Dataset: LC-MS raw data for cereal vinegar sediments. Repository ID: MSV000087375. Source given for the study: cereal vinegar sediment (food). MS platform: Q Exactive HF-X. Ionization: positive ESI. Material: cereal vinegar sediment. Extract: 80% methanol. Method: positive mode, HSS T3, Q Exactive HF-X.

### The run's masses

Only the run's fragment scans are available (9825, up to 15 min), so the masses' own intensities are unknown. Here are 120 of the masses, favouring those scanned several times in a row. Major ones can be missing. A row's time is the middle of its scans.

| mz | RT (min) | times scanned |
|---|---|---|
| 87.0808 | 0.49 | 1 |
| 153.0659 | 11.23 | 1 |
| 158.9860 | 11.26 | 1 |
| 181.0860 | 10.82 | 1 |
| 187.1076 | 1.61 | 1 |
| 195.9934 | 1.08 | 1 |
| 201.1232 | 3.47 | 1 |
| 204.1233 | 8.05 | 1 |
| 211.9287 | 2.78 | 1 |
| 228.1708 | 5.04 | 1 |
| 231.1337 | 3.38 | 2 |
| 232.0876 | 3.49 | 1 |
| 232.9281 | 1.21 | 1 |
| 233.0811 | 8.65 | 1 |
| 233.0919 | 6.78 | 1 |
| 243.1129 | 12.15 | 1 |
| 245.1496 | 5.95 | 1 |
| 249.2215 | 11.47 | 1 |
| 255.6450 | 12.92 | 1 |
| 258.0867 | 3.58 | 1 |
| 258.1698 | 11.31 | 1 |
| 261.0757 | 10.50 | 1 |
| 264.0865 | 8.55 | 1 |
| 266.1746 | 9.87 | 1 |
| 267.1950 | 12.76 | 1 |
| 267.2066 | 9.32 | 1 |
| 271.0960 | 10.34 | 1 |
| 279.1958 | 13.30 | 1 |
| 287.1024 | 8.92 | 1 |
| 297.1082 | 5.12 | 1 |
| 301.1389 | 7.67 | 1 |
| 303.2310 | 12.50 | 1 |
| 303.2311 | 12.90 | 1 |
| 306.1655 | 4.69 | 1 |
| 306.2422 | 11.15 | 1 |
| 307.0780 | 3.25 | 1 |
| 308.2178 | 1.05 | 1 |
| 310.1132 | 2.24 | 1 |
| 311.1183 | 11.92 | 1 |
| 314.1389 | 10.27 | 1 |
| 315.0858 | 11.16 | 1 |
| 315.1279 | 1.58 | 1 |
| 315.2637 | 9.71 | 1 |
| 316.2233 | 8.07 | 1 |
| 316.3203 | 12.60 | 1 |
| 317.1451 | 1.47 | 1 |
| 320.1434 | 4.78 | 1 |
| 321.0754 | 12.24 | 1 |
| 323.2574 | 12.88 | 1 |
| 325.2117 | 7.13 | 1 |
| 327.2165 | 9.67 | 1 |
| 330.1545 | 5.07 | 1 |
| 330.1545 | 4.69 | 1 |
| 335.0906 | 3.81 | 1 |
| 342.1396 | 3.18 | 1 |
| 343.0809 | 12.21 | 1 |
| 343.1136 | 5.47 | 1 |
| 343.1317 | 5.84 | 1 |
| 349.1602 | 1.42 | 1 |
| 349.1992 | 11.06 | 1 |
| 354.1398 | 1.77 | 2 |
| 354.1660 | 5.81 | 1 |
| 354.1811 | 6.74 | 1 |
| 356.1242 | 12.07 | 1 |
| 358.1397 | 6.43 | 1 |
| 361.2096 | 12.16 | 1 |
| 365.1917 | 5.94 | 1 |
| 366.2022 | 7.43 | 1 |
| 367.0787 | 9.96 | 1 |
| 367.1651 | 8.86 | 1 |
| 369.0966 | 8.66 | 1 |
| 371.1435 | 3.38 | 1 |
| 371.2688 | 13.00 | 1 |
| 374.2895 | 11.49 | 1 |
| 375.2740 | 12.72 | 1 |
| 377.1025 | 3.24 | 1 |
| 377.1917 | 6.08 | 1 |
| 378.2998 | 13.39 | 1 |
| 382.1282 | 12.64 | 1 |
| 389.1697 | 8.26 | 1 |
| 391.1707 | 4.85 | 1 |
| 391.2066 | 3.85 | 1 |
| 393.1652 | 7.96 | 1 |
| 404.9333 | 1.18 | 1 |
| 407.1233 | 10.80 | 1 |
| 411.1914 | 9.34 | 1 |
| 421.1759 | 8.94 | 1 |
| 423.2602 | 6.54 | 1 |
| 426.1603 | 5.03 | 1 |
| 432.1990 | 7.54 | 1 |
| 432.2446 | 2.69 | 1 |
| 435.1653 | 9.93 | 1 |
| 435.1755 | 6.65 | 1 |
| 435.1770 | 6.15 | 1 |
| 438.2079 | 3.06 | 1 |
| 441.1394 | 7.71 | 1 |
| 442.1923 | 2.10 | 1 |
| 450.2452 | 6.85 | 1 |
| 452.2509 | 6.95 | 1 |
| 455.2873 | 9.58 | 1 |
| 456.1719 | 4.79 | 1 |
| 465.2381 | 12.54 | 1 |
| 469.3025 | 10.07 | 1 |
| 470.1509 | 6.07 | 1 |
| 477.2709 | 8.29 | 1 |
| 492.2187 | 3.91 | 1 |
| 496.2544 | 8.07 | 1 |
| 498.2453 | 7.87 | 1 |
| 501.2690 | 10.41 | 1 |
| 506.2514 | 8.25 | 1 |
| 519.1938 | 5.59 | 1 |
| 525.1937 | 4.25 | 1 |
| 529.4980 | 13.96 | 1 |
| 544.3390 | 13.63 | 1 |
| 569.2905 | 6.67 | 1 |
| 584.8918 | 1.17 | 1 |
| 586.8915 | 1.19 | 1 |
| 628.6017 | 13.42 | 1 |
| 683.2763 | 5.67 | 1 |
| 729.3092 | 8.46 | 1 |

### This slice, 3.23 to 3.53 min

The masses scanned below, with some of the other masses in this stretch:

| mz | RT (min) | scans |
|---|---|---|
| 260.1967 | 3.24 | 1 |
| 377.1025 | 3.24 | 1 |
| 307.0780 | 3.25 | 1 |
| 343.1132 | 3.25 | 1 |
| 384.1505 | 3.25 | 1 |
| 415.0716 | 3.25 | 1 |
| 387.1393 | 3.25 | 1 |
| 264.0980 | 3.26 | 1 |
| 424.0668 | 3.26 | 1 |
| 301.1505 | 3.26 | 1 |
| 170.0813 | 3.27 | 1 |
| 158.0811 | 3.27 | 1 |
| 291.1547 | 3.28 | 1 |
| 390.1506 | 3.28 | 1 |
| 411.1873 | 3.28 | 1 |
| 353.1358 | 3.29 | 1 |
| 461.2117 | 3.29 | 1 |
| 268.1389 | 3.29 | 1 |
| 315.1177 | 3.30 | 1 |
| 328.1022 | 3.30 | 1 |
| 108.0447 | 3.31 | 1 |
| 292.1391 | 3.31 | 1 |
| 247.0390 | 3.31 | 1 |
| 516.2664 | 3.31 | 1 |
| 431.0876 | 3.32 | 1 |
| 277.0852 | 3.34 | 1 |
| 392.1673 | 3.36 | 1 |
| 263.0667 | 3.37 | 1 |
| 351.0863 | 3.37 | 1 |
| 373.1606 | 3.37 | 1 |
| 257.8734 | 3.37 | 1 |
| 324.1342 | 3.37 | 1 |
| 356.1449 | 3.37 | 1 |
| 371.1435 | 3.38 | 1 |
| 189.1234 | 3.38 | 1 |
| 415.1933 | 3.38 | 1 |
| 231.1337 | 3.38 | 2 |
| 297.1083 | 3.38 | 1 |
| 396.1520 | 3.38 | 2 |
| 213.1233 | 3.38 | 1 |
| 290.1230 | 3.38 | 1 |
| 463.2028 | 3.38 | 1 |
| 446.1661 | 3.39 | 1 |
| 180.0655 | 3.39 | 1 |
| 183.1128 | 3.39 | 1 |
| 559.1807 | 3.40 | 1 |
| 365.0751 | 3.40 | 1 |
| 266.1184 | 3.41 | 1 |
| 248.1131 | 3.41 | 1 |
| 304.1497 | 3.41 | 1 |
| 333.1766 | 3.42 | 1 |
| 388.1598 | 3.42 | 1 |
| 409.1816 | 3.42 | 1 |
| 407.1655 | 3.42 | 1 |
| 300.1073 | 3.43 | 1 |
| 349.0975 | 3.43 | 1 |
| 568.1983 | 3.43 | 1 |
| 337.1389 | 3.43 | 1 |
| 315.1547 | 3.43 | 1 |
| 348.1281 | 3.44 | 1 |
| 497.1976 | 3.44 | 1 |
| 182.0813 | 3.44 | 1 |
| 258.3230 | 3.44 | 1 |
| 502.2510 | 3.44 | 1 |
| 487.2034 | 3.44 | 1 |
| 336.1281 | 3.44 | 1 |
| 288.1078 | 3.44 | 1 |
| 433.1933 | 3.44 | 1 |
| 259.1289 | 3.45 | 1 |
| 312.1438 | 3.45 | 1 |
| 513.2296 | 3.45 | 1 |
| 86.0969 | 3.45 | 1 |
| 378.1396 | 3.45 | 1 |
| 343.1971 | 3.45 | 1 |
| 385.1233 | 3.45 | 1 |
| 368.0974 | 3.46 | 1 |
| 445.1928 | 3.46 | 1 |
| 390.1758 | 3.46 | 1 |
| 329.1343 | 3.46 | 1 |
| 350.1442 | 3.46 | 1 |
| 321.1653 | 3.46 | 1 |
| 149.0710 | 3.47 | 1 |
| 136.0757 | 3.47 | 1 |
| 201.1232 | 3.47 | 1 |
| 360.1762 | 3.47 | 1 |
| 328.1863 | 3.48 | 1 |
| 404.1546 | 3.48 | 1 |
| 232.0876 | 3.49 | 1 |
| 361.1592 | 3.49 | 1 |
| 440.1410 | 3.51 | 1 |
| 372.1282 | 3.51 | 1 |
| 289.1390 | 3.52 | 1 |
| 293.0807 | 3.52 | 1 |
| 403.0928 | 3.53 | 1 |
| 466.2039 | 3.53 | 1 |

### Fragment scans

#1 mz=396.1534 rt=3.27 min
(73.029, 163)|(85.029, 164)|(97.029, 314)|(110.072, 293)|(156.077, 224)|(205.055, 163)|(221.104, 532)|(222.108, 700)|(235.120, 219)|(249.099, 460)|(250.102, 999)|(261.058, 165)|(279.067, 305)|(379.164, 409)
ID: Small ions: 156.077 C6H10N3O2+, 110.072 C5H8N3+, 97.029 C5H5O2+, 85.029 C4H5O2+, 73.029 C3H5O2+. Often a marker: 110.072 (histidine immonium); isomers are possible. No formula scored well. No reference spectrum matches.

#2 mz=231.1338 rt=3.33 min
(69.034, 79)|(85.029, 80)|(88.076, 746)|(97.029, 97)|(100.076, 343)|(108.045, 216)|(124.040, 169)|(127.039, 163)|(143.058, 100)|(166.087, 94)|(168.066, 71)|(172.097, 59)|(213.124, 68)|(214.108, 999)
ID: The ion is C10H19N2O4+.
Assigned peaks:
- 214.108: C10H16NO4+ (NH3 lost)
- 213.124: C10H17N2O3+ (H2O lost)
- 172.097: C8H14NO3+ (C2H5NO lost)
- 168.066: C8H10NO3+
- 166.087: C9H12NO2+
- 127.039: C6H7O3+ (C4H12N2O lost)
- 124.040: C6H6NO2+
- 108.045: C6H6NO+
- 100.076: C5H10NO+ (C5H9NO3 lost)
- 97.029: C5H5O2+ (C5H14N2O2 lost)
- 88.076: C4H10NO+ (C6H9NO3 lost)
- 85.029: C4H5O2+ (C6H14N2O2 lost)
- 69.034: C4H5O+ (C6H14N2O3 lost)

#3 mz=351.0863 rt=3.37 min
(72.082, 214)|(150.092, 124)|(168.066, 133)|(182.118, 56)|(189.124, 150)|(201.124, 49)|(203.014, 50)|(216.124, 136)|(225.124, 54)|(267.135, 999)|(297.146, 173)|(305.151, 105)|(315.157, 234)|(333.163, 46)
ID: Small ions: 168.066 C8H10NO3+, 150.092 C9H12NO+, 72.082 C4H10N+. No formula scored well. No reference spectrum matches.

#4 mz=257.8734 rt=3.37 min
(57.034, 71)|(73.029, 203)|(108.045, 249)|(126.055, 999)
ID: Small ions: 57.034 C3H5O+. No formula scored well. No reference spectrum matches.

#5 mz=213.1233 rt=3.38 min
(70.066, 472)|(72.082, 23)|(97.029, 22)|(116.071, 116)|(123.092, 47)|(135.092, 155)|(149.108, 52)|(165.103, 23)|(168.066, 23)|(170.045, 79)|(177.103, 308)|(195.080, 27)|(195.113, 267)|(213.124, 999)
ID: The ion is C10H17N2O3+.
Assigned peaks:
- 213.124: C10H17N2O3+ precursor
- 195.113: C10H15N2O2+ (H2O lost)
- 177.103: C10H13N2O+ (2 H2O lost)
- 168.066: C8H10NO3+ (C2H7N lost)
- 165.103: C9H13N2O+ (CH4O2 lost)
- 149.108: C9H13N2+ (CH2O2 + H2O lost)
- 135.092: C8H11N2+ (C2H6O3 lost)
- 123.092: C7H11N2+ (C3H6O3 lost)
- 116.071: C5H10NO2+ (C5H7NO lost)
- 97.029: C5H5O2+ (C5H12N2O lost)
- 72.082: C4H10N+ (C6H7NO3 lost)
- 70.066: C4H8N+ (C6H9NO3 lost)

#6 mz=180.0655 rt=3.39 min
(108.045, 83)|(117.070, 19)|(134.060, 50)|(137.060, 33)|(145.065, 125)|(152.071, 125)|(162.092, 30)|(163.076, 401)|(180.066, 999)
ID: Tentative composition C9H10NO3+.

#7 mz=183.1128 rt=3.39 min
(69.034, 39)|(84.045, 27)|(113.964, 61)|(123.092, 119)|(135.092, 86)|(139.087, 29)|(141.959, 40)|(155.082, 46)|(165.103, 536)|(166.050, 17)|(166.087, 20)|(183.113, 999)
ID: Ion C9H15N2O2+, likely [M+H]+ of C9H14N2O2; structure open.
Assigned peaks:
- 183.113: C9H15N2O2+ precursor
- 165.103: C9H13N2O+ (H2O lost)
- 155.082: C7H11N2O2+ (C2H4 lost)
- 139.087: C7H11N2O+ (C2H4O lost)
- 135.092: C8H11N2+ (CH4O2 lost)
- 123.092: C7H11N2+ (C2H4O2 lost)
- 84.045: C4H6NO+ (C5H9NO lost)
- 69.034: C4H5O+ (C5H10N2O lost)

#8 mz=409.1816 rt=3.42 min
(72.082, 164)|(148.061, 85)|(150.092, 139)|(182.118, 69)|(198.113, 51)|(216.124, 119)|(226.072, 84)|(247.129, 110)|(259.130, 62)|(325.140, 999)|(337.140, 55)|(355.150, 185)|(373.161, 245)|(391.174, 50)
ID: Ion C16H29N2O10+, likely [M+H]+ of C16H28N2O10; structure open.
Assigned peaks:
- 391.174: C16H27N2O9+ (H2O lost)
- 373.161: C16H25N2O8+ (2 H2O lost)
- 355.150: C16H23N2O7+ (3 H2O lost)
- 337.140: C16H21N2O6+
- 325.140: C15H21N2O6+
- 259.130: C11H19N2O5+ (C5H10O5 lost)
- 247.129: C10H19N2O5+ (C6H10O5 lost)
- 216.124: C10H18NO4+ (C6H11NO6 lost)
- 198.113: C10H16NO3+
- 182.118: C10H16NO2+
- 150.092: C9H12NO+
- 148.061: C5H10NO4+
- 72.082: C4H10N+
Possible structures for C16H28N2O10 [M+H]+ (probability):
- N-(1-deoxyfructos-1-yl)-valyl-glutamate, CC(C)C(NCC1(O)OCC(O)C(O)C1O)C(=O)NC(CCC(=O)O)C(=O)O: 11%
- N-(1-deoxyfructos-1-yl)-isoleucyl-aspartate, CCC(C)C(NCC1(O)OCC(O)C(O)C1O)C(=O)NC(CC(=O)O)C(=O)O: 3%
- CC(C)C(NCC(=O)C(O)C(O)C(O)CO)C(=O)NC(CCC(=O)O)C(=O)O (in silico): 3%
- other: 83%

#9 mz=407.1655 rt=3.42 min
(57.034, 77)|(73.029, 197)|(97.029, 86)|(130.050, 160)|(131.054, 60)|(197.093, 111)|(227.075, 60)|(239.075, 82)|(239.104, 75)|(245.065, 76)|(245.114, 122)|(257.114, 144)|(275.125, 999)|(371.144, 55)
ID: Ion C16H27N2O10+, likely [M+H]+ of C16H26N2O10; structure open.
Assigned peaks:
- 275.125: C11H19N2O6+ (C5H8O4 lost)
- 257.114: C11H17N2O5+ (C5H10O5 lost)
- 245.114: C10H17N2O5+ (C6H10O5 lost)
- 239.104: C11H15N2O4+ (C5H12O6 lost)
- 197.093: C9H13N2O3+
- 130.050: C5H8NO3+
- 97.029: C5H5O2+
- 73.029: C3H5O2+
- 57.034: C3H5O+

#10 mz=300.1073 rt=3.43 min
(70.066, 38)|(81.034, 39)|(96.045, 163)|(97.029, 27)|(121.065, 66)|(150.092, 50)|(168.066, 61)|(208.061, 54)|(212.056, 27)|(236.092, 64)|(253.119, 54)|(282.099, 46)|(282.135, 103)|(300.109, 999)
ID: The ion is C13H18NO7+.
Assigned peaks:
- 300.109: C13H18NO7+ precursor
- 282.099: C13H16NO6+ (H2O lost)
- 236.092: C12H14NO4+ (CH2O2 + H2O lost)
- 212.056: C9H10NO5+ (C4H8O2 lost)
- 208.061: C10H10NO4+ (C3H8O3 lost)
- 168.066: C8H10NO3+ (C5H8O4 lost)
- 150.092: C9H12NO+ (C4H6O6 lost)
- 121.065: C8H9O+ (C5H9NO6 lost)
- 97.029: C5H5O2+
- 96.045: C5H6NO+
- 81.034: C5H5O+
- 70.066: C4H8N+

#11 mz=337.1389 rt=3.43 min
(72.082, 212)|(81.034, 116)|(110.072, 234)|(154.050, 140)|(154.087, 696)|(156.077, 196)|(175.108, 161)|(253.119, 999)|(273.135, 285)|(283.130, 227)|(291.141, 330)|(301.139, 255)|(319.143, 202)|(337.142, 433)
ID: Tentative composition C16H21N2O6+. This scan alone may not settle the call.
Assigned peaks:
- 337.142: C16H21N2O6+ precursor
- 283.130: C13H19N2O5+ (C3H2O lost)
- 253.119: C12H17N2O4+ (C4H4O2 lost)
- 175.108: C7H15N2O3+ (C9H6O3 lost)
- 154.087: C8H12NO2+ (C8H9NO4 lost)
- 154.050: C7H8NO3+ (C9H13NO3 lost)
- 81.034: C5H5O+
- 72.082: C4H10N+

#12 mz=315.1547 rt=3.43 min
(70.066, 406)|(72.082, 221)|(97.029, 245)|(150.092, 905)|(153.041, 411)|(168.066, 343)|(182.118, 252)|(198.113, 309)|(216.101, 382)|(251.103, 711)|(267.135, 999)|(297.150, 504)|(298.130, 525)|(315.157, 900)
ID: Tentative composition C14H23N2O6+.
Assigned peaks:
- 315.157: C14H23N2O6+ precursor
- 298.130: C14H20NO6+ (NH3 lost)
- 267.135: C13H19N2O4+ (CH4O2 lost)
- 251.103: C12H15N2O4+
- 198.113: C10H16NO3+ (C4H7NO3 lost)
- 182.118: C10H16NO2+ (C4H7NO4 lost)
- 168.066: C8H10NO3+ (C6H13NO3 lost)
- 150.092: C9H12NO+ (C5H11NO5 lost)
- 97.029: C5H5O2+
- 72.082: C4H10N+
- 70.066: C4H8N+

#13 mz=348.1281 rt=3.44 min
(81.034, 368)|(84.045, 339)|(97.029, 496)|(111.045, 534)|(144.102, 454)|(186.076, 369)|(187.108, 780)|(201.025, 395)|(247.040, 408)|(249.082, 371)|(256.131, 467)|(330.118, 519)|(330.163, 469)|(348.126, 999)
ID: Precursor loses H2O to 330.118, C6H10O5 to 186.076. Small ions: 144.102 C7H14NO2+, 111.045 C6H7O2+, 97.029 C5H5O2+, 84.045 C4H6NO+, 81.034 C5H5O+. Often a marker: 84.045 (glutamate or glutamine fragment); isomers are possible. No formula scored well. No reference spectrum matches.

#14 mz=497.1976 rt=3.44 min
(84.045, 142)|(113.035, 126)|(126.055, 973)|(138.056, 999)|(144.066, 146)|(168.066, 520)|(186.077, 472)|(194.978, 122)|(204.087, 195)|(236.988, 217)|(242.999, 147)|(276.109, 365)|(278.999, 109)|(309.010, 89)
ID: Likely (NAG)(NAM)-None, CC(=O)NC1C(OC2C(CO)OC(O)C(NC(C)=O)C2OC(C)C(=O)O)OC(CO)C(O)C1O or a close isomer (C19H32N2O13, [M+H]+).
Assigned peaks:
- 309.010: C9H9O12+ (C10H24N2O lost)
- 278.999: C8H7O11+
- 276.109: C11H18NO7+
- 236.988: C6H5O10+
- 204.087: C8H14NO5+
- 186.077: C8H12NO4+
- 168.066: C8H10NO3+
- 144.066: C6H10NO3+
- 138.056: C7H8NO2+
- 126.055: C6H8NO2+
- 113.035: C4H5N2O2+
- 84.045: C4H6NO+
Possible structures for C19H32N2O13 [M+H]+ (probability):
- (NAG)(NAM)-None, CC(=O)NC1C(OC2C(CO)OC(O)C(NC(C)=O)C2OC(C)C(=O)O)OC(CO)C(O)C1O: 16%
- beta-MurNAc-(1->4)-GlcpNAc, CC(=O)NC1C(O)OC(CO)C(OC2OC(CO)C(O)C(OC(C)C(=O)O)C2NC(C)=O)C1O: 15%
- other: 69%

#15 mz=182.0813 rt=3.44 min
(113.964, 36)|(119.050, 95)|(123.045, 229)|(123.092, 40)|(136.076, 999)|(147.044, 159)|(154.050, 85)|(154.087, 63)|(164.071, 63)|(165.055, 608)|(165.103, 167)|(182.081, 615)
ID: Level 2: Tyrosine | C9H11NO3 | [M+H]+ | NC(Cc1ccc(O)cc1)C(=O)O. Belongs to Organic acids and derivatives > Carboxylic acids and derivatives.
Assigned peaks:
- 182.081: C9H12NO3+ precursor
- 165.055: C9H9O3+ (NH3 lost)
- 147.044: C9H7O2+ (H2O + NH3 lost)
- 136.076: C8H10NO+ (CH2O2 lost)
- 123.045: C7H7O2+ (C2H5NO lost)
- 119.050: C8H7O+ (CH5NO2 lost)

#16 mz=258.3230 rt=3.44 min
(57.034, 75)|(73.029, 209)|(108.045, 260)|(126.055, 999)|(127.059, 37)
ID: Small ions: 57.034 C3H5O+. No formula scored well. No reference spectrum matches.

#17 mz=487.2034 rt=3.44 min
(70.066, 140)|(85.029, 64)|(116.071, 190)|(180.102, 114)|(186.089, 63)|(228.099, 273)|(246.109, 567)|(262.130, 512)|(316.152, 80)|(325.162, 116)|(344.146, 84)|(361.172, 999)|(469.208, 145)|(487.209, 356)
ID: Small ions: 116.071 C5H10NO2+, 85.029 C4H5O2+, 70.066 C4H8N+. Tentative formulas, best first: C20H31N4O10+, score 0.11. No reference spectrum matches.

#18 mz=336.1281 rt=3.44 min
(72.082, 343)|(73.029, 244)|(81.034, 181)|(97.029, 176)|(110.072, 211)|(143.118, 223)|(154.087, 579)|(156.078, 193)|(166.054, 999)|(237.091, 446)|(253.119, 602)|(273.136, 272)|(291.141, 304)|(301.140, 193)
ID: Small ions: 156.078 C6H10N3O2+, 154.087 C8H12NO2+, 143.118 C7H15N2O+, 110.072 C5H8N3+, 97.029 C5H5O2+, 81.034 C5H5O+, 73.029 C3H5O2+, 72.082 C4H10N+. Often a marker: 110.072 (histidine immonium); isomers are possible. No formula scored well. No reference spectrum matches.

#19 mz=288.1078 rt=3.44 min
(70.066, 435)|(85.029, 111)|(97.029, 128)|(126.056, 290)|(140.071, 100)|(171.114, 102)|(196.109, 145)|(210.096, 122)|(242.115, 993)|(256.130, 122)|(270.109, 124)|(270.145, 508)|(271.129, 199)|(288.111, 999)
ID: Precursor loses C6H10O5 to 126.056, C8H13NO5 to 85.029. Small ions: 140.071 C7H10NO2+, 126.056 C6H8NO2+, 97.029 C5H5O2+, 85.029 C4H5O2+, 70.066 C4H8N+. Often a marker: 70.066 (proline immonium); isomers are possible. No formula scored well. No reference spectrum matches.

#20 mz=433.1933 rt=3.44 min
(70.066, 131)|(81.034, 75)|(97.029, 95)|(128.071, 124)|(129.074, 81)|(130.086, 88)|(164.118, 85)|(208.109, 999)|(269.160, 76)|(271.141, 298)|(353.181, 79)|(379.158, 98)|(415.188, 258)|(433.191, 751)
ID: Precursor loses C6H10O5 to 271.141. Small ions: 128.071 C6H10NO2+, 97.029 C5H5O2+, 81.034 C5H5O+, 70.066 C4H8N+. No formula scored well. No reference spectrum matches.

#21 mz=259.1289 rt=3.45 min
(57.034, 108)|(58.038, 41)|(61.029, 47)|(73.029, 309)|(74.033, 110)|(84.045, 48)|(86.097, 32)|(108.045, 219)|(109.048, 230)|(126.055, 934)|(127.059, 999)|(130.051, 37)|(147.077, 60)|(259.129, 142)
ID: Tentative composition C11H19N2O5+.
Assigned peaks:
- 259.129: C11H19N2O5+ precursor
- 147.077: C5H11N2O3+ (C6H8O2 lost)
- 126.055: C6H8NO2+ (C5H11NO3 lost)
- 108.045: C6H6NO+ (C5H13NO4 lost)
- 84.045: C4H6NO+ (C7H13NO4 lost)
- 73.029: C3H5O2+ (C8H14N2O3 lost)
- 61.029: C2H5O2+ (C9H14N2O3 lost)
- 57.034: C3H5O+

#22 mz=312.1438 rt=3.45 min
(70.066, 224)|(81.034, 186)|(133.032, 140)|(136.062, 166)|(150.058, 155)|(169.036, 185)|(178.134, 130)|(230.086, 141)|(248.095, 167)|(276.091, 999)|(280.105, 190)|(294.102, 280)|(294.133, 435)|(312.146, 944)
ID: Tentative composition C15H22NO6+. This ion alone may not settle the call.

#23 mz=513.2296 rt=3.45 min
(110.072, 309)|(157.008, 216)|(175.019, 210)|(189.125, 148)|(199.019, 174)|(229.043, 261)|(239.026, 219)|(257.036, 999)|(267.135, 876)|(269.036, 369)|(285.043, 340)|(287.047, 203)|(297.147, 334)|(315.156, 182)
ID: Precursor loses C12H20O10 to 189.125. Small ions: 110.072 C5H8N3+. Often a marker: 110.072 (histidine immonium); isomers are possible. No formula scored well. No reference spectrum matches.

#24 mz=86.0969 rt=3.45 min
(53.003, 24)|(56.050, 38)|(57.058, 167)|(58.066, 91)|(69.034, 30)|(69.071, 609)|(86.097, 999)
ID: Precursor loses NH3 to 69.071, C2H4 to 58.066. Small ions: 69.071 C5H9+, 58.066 C3H8N+, 56.050 C3H6N+. No formula scored well. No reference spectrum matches.

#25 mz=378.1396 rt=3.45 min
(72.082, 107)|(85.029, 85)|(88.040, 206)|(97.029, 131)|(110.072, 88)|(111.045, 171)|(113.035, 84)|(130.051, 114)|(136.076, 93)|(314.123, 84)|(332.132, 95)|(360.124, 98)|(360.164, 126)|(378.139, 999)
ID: Small ions: 130.051 C5H8NO3+, 113.035 C4H5N2O2+, 111.045 C6H7O2+, 110.072 C5H8N3+, 97.029 C5H5O2+, 88.040 C3H6NO2+, 85.029 C4H5O2+, 72.082 C4H10N+. Often a marker: 110.072 (histidine immonium); isomers are possible. No formula scored well. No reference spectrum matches.

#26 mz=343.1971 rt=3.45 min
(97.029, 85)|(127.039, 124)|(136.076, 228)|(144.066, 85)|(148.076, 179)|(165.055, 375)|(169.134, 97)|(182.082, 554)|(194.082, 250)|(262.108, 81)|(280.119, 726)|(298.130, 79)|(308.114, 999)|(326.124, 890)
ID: Tentative composition C15H27N4O5+. This spectrum alone may not be enough to confirm it.

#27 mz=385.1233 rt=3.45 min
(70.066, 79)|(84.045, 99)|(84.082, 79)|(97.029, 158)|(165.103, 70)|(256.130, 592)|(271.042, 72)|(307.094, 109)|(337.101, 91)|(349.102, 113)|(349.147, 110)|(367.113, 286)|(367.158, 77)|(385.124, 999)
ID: Small ions: 97.029 C5H5O2+, 84.082 C5H10N+, 84.045 C4H6NO+, 70.066 C4H8N+. Often a marker: 84.045 (glutamate or glutamine fragment); isomers are possible. No formula scored well. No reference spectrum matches.

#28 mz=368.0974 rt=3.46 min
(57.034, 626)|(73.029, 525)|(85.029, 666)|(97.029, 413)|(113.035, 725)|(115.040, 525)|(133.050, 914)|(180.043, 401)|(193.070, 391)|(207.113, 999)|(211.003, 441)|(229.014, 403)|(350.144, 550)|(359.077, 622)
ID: Tentative composition C16H18NO9+.
Assigned peaks:
- 180.043: C9H8O4+•
- 133.050: C5H9O4+
- 115.040: C5H7O3+
- 97.029: C5H5O2+
- 85.029: C4H5O2+
- 73.029: C3H5O2+
- 57.034: C3H5O+

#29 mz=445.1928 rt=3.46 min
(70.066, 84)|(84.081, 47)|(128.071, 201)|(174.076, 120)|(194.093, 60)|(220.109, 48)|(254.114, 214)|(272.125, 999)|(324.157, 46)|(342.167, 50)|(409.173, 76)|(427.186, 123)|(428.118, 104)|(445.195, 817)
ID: Tentative formulas, best first: C18H29N4O9+, score 0.58. The first would be C18H28N4O9 as [M+H]+. If C18H29N4O9+: fragments: 427.186 C18H27N4O8+, 409.173 C18H25N4O7+, 342.167 C15H24N3O6+, 324.157 C15H22N3O5+, 272.125 C11H18N3O5+, 254.114 C11H16N3O4+, 220.109 C11H14N3O2+, 194.093 C9H12N3O2+, 174.076 C7H12NO4+, 128.071 C6H10NO2+, 84.081 C5H10N+, 70.066 C4H8N+. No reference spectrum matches.

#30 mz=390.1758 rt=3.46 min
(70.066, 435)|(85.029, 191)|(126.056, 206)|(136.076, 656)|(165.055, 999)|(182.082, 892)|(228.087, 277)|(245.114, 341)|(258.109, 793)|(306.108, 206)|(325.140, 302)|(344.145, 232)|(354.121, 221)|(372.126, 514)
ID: Small ions: 136.076 C8H10NO+, 126.056 C6H8NO2+, 85.029 C4H5O2+, 70.066 C4H8N+. Often a marker: 136.076 (tyrosine immonium), 70.066 (proline immonium); isomers are possible. No formula scored well. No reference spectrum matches.

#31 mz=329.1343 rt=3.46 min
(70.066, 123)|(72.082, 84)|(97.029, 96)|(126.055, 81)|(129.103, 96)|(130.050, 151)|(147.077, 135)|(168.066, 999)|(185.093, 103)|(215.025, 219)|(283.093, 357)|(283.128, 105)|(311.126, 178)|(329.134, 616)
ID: Precursor loses H2O to 311.126. Small ions: 168.066 C8H10NO3+, 147.077 C5H11N2O3+, 130.050 C5H8NO3+, 129.103 C6H13N2O+, 126.055 C6H8NO2+, 97.029 C5H5O2+, 72.082 C4H10N+, 70.066 C4H8N+. No formula scored well. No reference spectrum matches.

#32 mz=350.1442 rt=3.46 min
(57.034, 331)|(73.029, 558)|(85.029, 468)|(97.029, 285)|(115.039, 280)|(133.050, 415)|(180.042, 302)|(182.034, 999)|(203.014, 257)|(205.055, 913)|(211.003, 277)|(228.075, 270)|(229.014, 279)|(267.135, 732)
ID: Small ions: 133.050 C5H9O4+, 115.039 C5H7O3+, 97.029 C5H5O2+, 85.029 C4H5O2+, 73.029 C3H5O2+, 57.034 C3H5O+. No formula scored well. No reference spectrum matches.

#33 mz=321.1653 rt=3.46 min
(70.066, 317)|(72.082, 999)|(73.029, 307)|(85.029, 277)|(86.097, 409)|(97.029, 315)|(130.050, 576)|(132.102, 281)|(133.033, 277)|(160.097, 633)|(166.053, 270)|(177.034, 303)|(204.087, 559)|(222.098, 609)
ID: Small ions: 160.097 C7H14NO3+, 132.102 C6H14NO2+, 130.050 C5H8NO3+, 97.029 C5H5O2+, 86.097 C5H12N+, 85.029 C4H5O2+, 73.029 C3H5O2+, 72.082 C4H10N+, 70.066 C4H8N+. Often a marker: 86.097 (leucine or isoleucine immonium), 70.066 (proline immonium); isomers are possible. Tentative formulas, best first: C13H25N2O7+, score 0.47. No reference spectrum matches.

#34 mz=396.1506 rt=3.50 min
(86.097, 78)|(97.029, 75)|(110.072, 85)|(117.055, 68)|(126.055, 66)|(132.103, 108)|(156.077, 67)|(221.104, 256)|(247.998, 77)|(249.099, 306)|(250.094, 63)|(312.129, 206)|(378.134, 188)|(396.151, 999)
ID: Precursor loses C6H10O4 to 250.094. Small ions: 156.077 C6H10N3O2+, 132.103 C6H14NO2+, 126.055 C6H8NO2+, 117.055 C5H9O3+, 97.029 C5H5O2+, 86.097 C5H12N+. Often a marker: 86.097 (leucine or isoleucine immonium); isomers are possible. No formula scored well. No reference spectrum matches.

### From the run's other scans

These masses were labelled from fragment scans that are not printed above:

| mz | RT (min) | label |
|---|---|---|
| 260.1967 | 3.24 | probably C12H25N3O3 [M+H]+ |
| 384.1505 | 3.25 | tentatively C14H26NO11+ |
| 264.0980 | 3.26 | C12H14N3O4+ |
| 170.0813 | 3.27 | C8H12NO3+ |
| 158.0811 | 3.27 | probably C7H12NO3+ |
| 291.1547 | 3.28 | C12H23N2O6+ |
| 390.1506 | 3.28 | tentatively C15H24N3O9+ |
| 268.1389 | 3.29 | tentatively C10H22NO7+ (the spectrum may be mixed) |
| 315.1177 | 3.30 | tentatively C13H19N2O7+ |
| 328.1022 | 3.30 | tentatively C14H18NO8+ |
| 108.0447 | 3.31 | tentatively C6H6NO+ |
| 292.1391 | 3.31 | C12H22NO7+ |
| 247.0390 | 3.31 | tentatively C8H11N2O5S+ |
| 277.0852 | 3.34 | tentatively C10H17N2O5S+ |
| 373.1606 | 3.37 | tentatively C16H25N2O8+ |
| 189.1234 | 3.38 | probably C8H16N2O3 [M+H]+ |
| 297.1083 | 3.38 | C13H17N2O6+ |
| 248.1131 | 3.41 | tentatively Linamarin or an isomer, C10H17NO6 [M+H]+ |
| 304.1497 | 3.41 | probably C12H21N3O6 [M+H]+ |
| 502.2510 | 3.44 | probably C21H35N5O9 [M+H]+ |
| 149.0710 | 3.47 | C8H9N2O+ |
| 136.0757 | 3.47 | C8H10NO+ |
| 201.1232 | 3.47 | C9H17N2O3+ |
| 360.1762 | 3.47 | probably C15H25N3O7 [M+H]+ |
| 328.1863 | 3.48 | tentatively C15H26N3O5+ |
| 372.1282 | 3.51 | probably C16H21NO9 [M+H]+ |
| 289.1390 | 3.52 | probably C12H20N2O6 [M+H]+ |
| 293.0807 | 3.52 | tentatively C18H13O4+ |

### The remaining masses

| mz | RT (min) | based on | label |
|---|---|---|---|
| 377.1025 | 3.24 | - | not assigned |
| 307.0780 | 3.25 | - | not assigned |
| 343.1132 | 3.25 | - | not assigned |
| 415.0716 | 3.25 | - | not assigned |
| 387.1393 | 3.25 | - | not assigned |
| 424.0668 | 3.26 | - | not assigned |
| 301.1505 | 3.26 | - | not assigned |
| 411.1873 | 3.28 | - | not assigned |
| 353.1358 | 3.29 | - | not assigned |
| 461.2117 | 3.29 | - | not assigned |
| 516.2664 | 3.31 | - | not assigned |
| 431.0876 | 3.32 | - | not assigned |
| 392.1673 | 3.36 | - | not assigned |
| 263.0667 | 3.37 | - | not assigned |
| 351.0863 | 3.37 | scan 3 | not assigned |
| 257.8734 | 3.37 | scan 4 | not assigned |
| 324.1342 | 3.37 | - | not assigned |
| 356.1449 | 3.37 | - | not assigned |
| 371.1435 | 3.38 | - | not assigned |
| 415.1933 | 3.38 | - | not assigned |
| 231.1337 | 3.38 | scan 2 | C10H19N2O4+ |
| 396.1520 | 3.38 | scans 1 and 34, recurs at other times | not assigned (perhaps background, or a peak's tail) |
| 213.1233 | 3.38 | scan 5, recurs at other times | C10H17N2O3+ (perhaps background, or a peak's tail) |
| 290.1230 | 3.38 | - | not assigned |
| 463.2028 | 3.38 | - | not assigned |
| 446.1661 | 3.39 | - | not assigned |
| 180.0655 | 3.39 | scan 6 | tentatively C9H10NO3+ |
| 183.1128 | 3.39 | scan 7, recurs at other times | probably C9H14N2O2 [M+H]+ (perhaps background, or a peak's tail) |
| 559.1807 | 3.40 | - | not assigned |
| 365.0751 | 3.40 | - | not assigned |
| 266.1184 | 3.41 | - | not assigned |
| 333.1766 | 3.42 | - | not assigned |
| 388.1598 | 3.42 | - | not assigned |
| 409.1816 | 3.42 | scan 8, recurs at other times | probably C16H28N2O10 [M+H]+ (perhaps background, or a peak's tail) |
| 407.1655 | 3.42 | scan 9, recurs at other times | probably C16H26N2O10 [M+H]+ (perhaps background, or a peak's tail) |
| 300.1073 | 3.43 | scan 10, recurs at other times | C13H18NO7+ (perhaps background, or a peak's tail) |
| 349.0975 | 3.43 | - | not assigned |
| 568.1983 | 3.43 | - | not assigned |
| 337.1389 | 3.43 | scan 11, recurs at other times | tentatively C16H21N2O6+ (perhaps background, or a peak's tail) |
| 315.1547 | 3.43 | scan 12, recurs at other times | tentatively C14H23N2O6+ (perhaps background, or a peak's tail) |
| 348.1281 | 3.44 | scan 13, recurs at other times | not assigned (perhaps background, or a peak's tail) |
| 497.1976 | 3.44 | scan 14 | likely (NAG)(NAM)-None or an isomer, C19H32N2O13 [M+H]+ |
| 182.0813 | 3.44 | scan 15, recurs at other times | putatively Tyrosine, C9H11NO3 [M+H]+ (perhaps background, or a peak's tail) |
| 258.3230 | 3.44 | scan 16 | not assigned |
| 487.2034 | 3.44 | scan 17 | not assigned |
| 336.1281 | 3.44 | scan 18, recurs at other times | not assigned (perhaps background, or a peak's tail) |
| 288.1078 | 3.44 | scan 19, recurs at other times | not assigned (perhaps background, or a peak's tail) |
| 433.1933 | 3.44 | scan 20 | not assigned |
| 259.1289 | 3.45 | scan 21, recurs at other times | tentatively C11H19N2O5+ (perhaps background, or a peak's tail) |
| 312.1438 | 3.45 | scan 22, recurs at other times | tentatively C15H22NO6+ (perhaps background, or a peak's tail) |
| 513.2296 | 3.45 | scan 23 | not assigned |
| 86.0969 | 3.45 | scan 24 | not assigned |
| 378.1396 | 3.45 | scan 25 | not assigned |
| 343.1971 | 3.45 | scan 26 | tentatively C15H27N4O5+ |
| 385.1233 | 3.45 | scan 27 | not assigned |
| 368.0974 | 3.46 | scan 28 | tentatively C16H18NO9+ |
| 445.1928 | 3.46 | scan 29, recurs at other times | not assigned (perhaps background, or a peak's tail) |
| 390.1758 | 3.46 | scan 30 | not assigned |
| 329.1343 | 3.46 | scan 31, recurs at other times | not assigned (perhaps background, or a peak's tail) |
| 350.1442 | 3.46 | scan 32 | not assigned |
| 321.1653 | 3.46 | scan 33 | not assigned |
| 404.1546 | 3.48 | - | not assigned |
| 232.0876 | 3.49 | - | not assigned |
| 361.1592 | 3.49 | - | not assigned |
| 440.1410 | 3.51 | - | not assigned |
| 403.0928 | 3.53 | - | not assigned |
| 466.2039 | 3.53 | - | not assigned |